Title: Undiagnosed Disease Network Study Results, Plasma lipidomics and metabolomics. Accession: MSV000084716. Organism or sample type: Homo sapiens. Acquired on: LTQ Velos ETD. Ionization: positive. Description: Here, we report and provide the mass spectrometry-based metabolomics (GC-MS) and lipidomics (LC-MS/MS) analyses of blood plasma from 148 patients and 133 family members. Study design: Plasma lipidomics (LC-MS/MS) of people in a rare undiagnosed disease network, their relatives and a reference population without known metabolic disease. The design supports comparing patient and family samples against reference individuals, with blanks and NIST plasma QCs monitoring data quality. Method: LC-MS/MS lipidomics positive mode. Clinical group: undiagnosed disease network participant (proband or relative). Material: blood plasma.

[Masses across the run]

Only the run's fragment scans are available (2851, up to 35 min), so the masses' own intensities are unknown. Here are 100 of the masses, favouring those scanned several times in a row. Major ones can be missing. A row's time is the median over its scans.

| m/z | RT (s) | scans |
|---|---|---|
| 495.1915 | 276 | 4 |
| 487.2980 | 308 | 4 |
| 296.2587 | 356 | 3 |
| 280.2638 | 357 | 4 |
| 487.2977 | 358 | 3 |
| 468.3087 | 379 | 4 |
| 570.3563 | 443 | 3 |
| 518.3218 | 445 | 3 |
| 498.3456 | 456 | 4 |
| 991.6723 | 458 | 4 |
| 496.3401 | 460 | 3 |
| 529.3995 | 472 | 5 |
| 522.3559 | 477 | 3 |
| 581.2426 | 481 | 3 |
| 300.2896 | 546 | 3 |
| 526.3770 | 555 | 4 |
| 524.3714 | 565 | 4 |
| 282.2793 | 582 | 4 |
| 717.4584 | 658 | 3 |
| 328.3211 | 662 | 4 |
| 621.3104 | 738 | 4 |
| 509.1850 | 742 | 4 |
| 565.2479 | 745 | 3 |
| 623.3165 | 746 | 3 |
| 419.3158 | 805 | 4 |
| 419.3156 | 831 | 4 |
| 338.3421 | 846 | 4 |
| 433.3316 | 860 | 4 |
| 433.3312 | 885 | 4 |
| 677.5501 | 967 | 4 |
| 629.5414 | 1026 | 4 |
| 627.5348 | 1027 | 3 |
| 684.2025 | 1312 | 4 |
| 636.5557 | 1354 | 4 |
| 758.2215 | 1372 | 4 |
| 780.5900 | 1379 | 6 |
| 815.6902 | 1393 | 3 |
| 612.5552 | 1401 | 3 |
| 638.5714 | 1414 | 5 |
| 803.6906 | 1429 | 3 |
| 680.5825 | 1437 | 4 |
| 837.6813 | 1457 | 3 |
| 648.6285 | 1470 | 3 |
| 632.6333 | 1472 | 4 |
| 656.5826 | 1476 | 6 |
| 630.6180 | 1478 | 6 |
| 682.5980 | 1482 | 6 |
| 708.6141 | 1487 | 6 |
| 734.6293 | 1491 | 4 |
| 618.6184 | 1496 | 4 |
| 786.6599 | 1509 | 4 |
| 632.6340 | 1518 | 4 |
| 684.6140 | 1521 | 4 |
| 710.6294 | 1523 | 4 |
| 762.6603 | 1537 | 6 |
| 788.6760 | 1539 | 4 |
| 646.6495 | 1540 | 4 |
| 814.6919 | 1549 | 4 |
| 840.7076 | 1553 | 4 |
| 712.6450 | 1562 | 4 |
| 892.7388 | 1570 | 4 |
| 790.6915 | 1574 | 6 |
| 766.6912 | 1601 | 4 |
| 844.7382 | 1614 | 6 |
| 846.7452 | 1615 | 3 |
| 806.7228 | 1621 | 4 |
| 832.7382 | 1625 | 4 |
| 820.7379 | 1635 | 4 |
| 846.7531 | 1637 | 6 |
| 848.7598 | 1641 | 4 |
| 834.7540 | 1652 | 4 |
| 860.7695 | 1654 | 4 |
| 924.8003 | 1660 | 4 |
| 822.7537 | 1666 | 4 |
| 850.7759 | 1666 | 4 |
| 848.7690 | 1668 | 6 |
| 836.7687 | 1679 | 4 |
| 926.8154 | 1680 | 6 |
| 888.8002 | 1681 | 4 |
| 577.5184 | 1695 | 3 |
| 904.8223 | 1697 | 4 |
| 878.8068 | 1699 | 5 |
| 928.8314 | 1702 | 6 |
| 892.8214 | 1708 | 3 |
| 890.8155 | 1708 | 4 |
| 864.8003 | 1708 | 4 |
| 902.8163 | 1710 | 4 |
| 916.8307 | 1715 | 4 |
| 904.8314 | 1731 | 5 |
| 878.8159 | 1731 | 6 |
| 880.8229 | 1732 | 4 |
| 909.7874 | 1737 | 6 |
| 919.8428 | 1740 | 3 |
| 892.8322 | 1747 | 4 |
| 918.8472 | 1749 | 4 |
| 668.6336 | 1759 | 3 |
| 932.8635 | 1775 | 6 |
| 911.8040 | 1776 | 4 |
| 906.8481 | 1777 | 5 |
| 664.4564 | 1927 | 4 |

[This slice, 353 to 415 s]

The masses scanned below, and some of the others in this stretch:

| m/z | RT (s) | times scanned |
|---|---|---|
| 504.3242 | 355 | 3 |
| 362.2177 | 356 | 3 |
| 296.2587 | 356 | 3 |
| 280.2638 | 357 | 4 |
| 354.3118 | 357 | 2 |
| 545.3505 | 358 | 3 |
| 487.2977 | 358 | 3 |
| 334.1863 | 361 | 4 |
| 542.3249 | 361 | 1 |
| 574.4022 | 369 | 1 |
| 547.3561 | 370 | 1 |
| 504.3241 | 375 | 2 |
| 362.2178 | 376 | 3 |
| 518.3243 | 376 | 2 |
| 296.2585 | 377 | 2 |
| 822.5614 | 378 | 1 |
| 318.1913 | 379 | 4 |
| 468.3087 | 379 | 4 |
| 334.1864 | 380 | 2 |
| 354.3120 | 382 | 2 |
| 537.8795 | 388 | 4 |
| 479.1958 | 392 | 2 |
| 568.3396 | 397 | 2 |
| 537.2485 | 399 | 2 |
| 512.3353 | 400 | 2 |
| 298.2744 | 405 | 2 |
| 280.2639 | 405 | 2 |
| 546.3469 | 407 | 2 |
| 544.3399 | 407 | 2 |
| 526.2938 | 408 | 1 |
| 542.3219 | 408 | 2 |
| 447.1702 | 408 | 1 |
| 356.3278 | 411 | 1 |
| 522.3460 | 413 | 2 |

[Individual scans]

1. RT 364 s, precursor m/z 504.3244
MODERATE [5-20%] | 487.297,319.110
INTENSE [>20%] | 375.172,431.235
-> Ion formula probably C29H47NO4P+. (p = 0.59).
Chance of each structure for C29H43O4P [M+NH4]+:
  CC(C)(C)c1cc2c(c(C(C)(C)C)c1)OP(=O)(O)Oc1c(cc(C(C)(C)C)cc1C(C)(C)C)C2: 0.47
  not listed: 0.53
Peaks:
  319.110 = C17H20O4P+
  375.172 = C21H28O4P+
  431.235 = C25H36O4P+ (loss of C4H11N)
  487.297 = C29H44O4P+ (loss of NH3)

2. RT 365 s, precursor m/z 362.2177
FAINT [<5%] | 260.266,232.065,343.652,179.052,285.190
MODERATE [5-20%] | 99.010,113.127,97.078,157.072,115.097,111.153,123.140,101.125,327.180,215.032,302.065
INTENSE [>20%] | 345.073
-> Composition C17H32NO7+; not identified further. A better scan would help confirm this. Some main peaks are unassigned, so the spectrum may be mixed.

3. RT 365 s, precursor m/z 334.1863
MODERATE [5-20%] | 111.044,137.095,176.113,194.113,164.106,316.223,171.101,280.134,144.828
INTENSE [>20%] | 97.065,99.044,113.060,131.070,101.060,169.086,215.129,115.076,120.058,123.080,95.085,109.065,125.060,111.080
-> Likely formula C15H24O7 ([M+NH4]+, ion C15H28NO7+). A better scan would help confirm this. (p = 0.75).
Peaks:
  95.085 = C7H11+
  97.065 = C6H9O+
  99.044 = C5H7O2+
  101.060 = C5H9O2+
  109.065 = C7H9O+
  111.044 = C6H7O2+
  111.080 = C7H11O+
  113.060 = C6H9O2+
  115.076 = C6H11O2+
  120.058 = C8H8O+•
  123.080 = C8H11O+
  125.060 = C7H9O2+
  131.070 = C6H11O3+
  169.086 = C9H13O3+
  171.101 = C9H15O3+
  215.129 = C11H19O4+

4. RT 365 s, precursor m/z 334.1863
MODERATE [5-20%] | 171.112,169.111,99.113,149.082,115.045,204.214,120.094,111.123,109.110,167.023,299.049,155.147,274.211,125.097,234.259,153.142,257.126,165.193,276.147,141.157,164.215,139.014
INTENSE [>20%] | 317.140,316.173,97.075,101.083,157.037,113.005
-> Composition C15H28NO7+; not identified further. A better scan would help confirm this.

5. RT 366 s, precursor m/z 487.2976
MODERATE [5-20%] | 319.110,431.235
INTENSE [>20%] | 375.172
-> [M+H]+ of C29H43O4P; best candidate, uncertain: CC(C)(C)c1cc2c(c(C(C)(C)C)c1)OP(=O)(O)Oc1c(cc(C(C)(C)C)cc1C(C)(C)C)C2. (p = 0.54). Likely class: Organic phosphoric acids and derivatives.
Chance of each structure for C29H43O4P [M+H]+:
  CC(C)(C)c1cc2c(c(C(C)(C)C)c1)OP(=O)(O)Oc1c(cc(C(C)(C)C)cc1C(C)(C)C)C2: 0.54
  CC(C)(C)c1ccc2c(C(C)(C)C)c1Cc1c(C(C)(C)C)ccc(c1C(C)(C)C)OP(=O)(O)O2: 0.04
  COP1(=O)Oc2c(cc(C(C)(C)C)cc2C(C)(C)C)-c2cc(C(C)(C)C)cc(C(C)(C)C)c2O1: 0.04
  CC(C)(C)c1cc2c(c(C(C)(C)C)c1)Cc1c(cc(C(C)(C)C)cc1C(C)(C)C)OP(=O)(O)O2: 0.04
  not listed: 0.34
Peaks:
  319.110 = C17H20O4P+
  375.172 = C21H28O4P+
  431.235 = C25H36O4P+ (loss of C4H8)

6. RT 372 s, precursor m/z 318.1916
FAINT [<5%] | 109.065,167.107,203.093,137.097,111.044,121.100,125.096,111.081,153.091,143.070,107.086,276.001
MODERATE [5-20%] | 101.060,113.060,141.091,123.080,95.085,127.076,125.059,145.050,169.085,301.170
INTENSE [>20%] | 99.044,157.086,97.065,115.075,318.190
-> Likely formula C15H24O6 ([M+NH4]+, ion C15H28NO6+). (p = 0.87).
Chance of each structure for C15H24O6 [M+NH4]+:
  CC=COC1C(C2COC(C)(C)O2)OC2OC(C)(C)OC21: 0.11
  not listed: 0.89
Peaks:
  95.085 = C7H11+
  97.065 = C6H9O+
  99.044 = C5H7O2+
  101.060 = C5H9O2+
  109.065 = C7H9O+
  111.044 = C6H7O2+
  113.060 = C6H9O2+
  115.075 = C6H11O2+
  123.080 = C8H11O+
  125.059 = C7H9O2+
  125.096 = C8H13O+
  127.076 = C7H11O2+
  137.097 = C9H13O+
  141.091 = C8H13O2+
  145.050 = C6H9O4+
  157.086 = C8H13O3+
  167.107 = C10H15O2+
  169.085 = C9H13O3+
  318.190 = C15H28NO6+ (precursor)

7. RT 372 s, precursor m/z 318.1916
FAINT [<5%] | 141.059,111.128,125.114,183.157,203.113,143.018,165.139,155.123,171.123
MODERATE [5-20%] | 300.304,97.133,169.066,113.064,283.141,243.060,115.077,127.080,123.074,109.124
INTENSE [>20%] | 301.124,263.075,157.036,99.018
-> Composition C15H28NO6+; not identified further. A better scan would help confirm this. Some main peaks are unassigned, so the spectrum may be mixed.

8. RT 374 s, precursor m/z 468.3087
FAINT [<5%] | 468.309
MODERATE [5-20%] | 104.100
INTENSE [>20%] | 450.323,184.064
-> Composition C22H47NO7P+; not identified further. A better scan would help confirm this. Some main peaks are unassigned, so the spectrum may be mixed.

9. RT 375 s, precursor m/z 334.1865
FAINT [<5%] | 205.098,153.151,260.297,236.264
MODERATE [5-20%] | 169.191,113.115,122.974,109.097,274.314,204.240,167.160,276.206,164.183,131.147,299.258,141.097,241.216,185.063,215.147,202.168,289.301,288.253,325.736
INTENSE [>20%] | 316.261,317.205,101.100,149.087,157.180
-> Ion formula probably C15H28NO7+. A better scan would help confirm this.

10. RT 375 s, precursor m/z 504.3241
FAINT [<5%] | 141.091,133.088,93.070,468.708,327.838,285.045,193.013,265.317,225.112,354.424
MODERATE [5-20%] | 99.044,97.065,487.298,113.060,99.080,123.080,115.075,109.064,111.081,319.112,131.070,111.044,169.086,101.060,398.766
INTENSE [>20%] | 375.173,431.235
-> Ion formula probably C29H47NO4P+. (p = 0.59).
Chance of each structure for C29H43O4P [M+NH4]+:
  CC(C)(C)c1cc2c(c(C(C)(C)C)c1)OP(=O)(O)Oc1c(cc(C(C)(C)C)cc1C(C)(C)C)C2: 0.47
  not listed: 0.53
Peaks:
  93.070 = C7H9+
  97.065 = C6H9O+
  99.080 = C6H11O+
  109.064 = C7H9O+
  111.081 = C7H11O+
  123.080 = C8H11O+
  375.173 = C21H28O4P+
  431.235 = C25H36O4P+ (loss of C4H11N)
  487.298 = C29H44O4P+ (loss of NH3)

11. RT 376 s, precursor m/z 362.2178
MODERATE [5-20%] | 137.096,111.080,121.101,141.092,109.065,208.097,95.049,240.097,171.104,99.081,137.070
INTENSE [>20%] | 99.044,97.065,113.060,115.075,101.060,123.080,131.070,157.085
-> Likely formula C17H28O7 ([M+NH4]+, ion C17H32NO7+). (p = 0.79).
Peaks:
  95.049 = C6H7O+
  97.065 = C6H9O+
  99.044 = C5H7O2+
  99.081 = C6H11O+
  101.060 = C5H9O2+
  109.065 = C7H9O+
  111.080 = C7H11O+
  113.060 = C6H9O2+
  115.075 = C6H11O2+
  121.101 = C9H13+
  123.080 = C8H11O+
  131.070 = C6H11O3+
  137.096 = C9H13O+
  141.092 = C8H13O2+
  157.085 = C8H13O3+

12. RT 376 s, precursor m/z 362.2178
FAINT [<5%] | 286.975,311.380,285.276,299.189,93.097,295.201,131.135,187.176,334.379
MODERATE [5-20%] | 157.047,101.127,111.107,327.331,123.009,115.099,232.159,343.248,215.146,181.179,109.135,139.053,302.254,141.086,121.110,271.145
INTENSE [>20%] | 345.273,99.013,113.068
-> Composition C17H32NO7+; not identified further. A better scan would help confirm this.

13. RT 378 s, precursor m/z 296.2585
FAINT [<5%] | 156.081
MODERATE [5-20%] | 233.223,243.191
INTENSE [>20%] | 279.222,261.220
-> Composition C18H34NO2+; not identified further. A better scan would help confirm this.

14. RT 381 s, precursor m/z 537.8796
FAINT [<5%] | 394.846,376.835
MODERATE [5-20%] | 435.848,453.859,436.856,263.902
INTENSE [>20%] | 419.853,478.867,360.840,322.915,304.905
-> Likely inorganic or metal-containing ion. (p = 0.80)

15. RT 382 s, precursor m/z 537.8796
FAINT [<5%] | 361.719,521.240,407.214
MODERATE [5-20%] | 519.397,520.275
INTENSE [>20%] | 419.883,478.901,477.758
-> Likely inorganic or metal-containing ion. A better scan would help confirm this. (p = 0.78)

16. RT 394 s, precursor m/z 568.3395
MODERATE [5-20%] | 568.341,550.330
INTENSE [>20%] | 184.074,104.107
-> Lipid: LPC 22:6 (C30H50NO7P, [M+H]+). The chain is known only by its carbons and double bonds.
Peaks:
  104.107 = C5H14NO+
  184.074 = C5H15NO4P+
  550.330 = C30H49NO6P+ (loss of H2O)
  568.341 = C30H51NO7P+ (precursor)

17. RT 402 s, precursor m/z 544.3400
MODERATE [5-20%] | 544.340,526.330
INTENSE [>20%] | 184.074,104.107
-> Lipid: LPC 20:4 (C28H50NO7P, [M+H]+).
Peaks:
  104.107 = C5H14NO+
  184.074 = C5H15NO4P+
  526.330 = C28H49NO6P+ (loss of H2O)
  544.340 = C28H51NO7P+ (precursor)

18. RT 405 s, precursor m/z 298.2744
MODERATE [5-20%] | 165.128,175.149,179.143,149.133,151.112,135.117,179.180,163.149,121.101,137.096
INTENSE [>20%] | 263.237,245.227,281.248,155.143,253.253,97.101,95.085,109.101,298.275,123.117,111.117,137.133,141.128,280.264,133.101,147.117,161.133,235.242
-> Composition C18H36NO2+; not identified further. (p = 0.98).
Chance of each structure for C18H35NO2 [M+H]+:
  CCCCCCCCCC(=O)CCCCCCCC(N)=O (in silico): 0.14
  8-(3-octyloxiran-2-yl)octanamide, CCCCCCCCC1OC1CCCCCCCC(N)=O: 0.11
  not listed: 0.75
Peaks:
  95.085 = C7H11+
  97.101 = C7H13+
  109.101 = C8H13+
  111.117 = C8H15+
  121.101 = C9H13+
  123.117 = C9H15+
  133.101 = C10H13+
  135.117 = C10H15+
  137.096 = C9H13O+
  137.133 = C10H17+
  141.128 = C9H17O+
  147.117 = C11H15+
  149.133 = C11H17+
  151.112 = C10H15O+
  155.143 = C10H19O+
  161.133 = C12H17+
  163.149 = C12H19+
  179.180 = C13H23+
  235.242 = C17H31+ (loss of CH5NO2)
  245.227 = C18H29+ (loss of 2 H2O + NH3)
  253.253 = C17H33O+ (loss of CH3NO)
  263.237 = C18H31O+ (loss of H2O + NH3)
  280.264 = C18H34NO+ (loss of H2O)
  281.248 = C18H33O2+ (loss of NH3)
  298.275 = C18H36NO2+ (precursor)

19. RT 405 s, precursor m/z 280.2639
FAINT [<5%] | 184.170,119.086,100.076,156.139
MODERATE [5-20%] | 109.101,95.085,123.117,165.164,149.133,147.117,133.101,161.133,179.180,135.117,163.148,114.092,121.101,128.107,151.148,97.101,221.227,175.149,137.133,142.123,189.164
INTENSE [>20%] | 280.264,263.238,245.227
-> Composition C18H34NO+; not identified further. (p = 0.97).
Peaks:
  95.085 = C7H11+
  97.101 = C7H13+
  100.076 = C5H10NO+
  109.101 = C8H13+
  114.092 = C6H12NO+
  119.086 = C9H11+
  121.101 = C9H13+
  123.117 = C9H15+
  128.107 = C7H14NO+
  133.101 = C10H13+
  135.117 = C10H15+
  137.133 = C10H17+
  142.123 = C8H16NO+
  147.117 = C11H15+
  149.133 = C11H17+
  151.148 = C11H19+
  156.139 = C9H18NO+
  163.148 = C12H19+
  165.164 = C12H21+
  179.180 = C13H23+
  184.170 = C11H22NO+ (loss of C7H12)
  221.227 = C16H29+ (loss of C2H5NO)
  245.227 = C18H29+ (loss of H2O + NH3)
  263.238 = C18H31O+ (loss of NH3)
  280.264 = C18H34NO+ (precursor)

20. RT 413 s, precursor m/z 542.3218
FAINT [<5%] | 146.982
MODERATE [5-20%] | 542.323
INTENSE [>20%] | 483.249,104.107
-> Likely formula C26H50NO7P ([M+Na]+, ion C26H50NNaO7P+). (p = 0.99). Likely class: Glycerophospholipids.
Peaks:
  104.107 = C5H14NO+
  146.982 = C2H5NaO4P+
  483.249 = C23H41NaO7P+ (loss of C3H9N)
  542.323 = C26H50NNaO7P+ (precursor)

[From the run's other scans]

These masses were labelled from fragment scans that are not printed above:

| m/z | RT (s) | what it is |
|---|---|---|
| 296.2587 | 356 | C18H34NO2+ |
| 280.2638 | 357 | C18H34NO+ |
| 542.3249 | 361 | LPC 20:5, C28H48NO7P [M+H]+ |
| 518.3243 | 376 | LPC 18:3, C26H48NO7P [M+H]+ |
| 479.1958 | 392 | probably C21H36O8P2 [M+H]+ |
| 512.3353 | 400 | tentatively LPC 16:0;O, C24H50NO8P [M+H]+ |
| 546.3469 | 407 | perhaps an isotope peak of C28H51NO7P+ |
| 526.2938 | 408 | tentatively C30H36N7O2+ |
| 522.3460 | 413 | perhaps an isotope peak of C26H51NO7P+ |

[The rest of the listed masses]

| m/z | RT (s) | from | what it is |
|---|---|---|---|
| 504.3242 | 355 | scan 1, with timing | probably [M+NH4]+ of the molecule that gives 487.2977 (C29H43O4P), usually a lab contaminant |
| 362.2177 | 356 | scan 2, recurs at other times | probably C17H32NO7+ (the spectrum may be mixed) (perhaps background, or a peak's tail) |
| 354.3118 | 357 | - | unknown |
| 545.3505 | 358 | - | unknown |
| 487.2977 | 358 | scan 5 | tentatively CC(C)(C)c1cc2c(c(C(C)(C)C)c1)OP(=O)(O)Oc1c(cc(C(C)(C)C)cc1C(C)(C)C)C2, C29H43O4P [M+H]+, usually a lab contaminant |
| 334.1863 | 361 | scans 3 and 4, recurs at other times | probably C15H24O7 [M+NH4]+ (perhaps background, or a peak's tail) |
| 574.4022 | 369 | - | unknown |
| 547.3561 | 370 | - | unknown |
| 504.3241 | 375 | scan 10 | tentatively C29H47NO4P+ |
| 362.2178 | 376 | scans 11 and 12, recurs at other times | probably C17H28O7 [M+NH4]+ (perhaps background, or a peak's tail) |
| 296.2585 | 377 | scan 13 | probably C18H34NO2+ |
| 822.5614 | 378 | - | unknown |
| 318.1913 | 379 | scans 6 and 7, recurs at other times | probably C15H24O6 [M+NH4]+ (perhaps background, or a peak's tail) |
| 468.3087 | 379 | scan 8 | probably C22H47NO7P+ (the spectrum may be mixed) |
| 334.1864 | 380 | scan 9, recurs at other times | tentatively C15H28NO7+ (perhaps background, or a peak's tail) |
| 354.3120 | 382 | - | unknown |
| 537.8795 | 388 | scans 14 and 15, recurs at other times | probably an inorganic or metal-containing ion (perhaps background, or a peak's tail) |
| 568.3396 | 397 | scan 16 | LPC 22:6, C30H50NO7P [M+H]+ |
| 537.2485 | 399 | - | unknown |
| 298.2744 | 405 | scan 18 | C18H36NO2+ |
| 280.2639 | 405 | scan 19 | C18H34NO+ |
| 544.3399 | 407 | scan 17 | LPC 20:4, C28H50NO7P [M+H]+ |
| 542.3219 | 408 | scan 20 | probably C26H50NO7P [M+Na]+ |
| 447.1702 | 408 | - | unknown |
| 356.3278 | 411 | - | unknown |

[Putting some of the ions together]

- At 358 s, 2 masses probably come from one molecule, tentatively CC(C)(C)c1cc2c(c(C(C)(C)C)c1)OP(=O)(O)Oc1c(cc(C(C)(C)C)cc1C(C)(C)C)C2 (C29H43O4P), usually a lab contaminant: 487.2977 [M+H]+ and 504.3242 [M+NH4]+.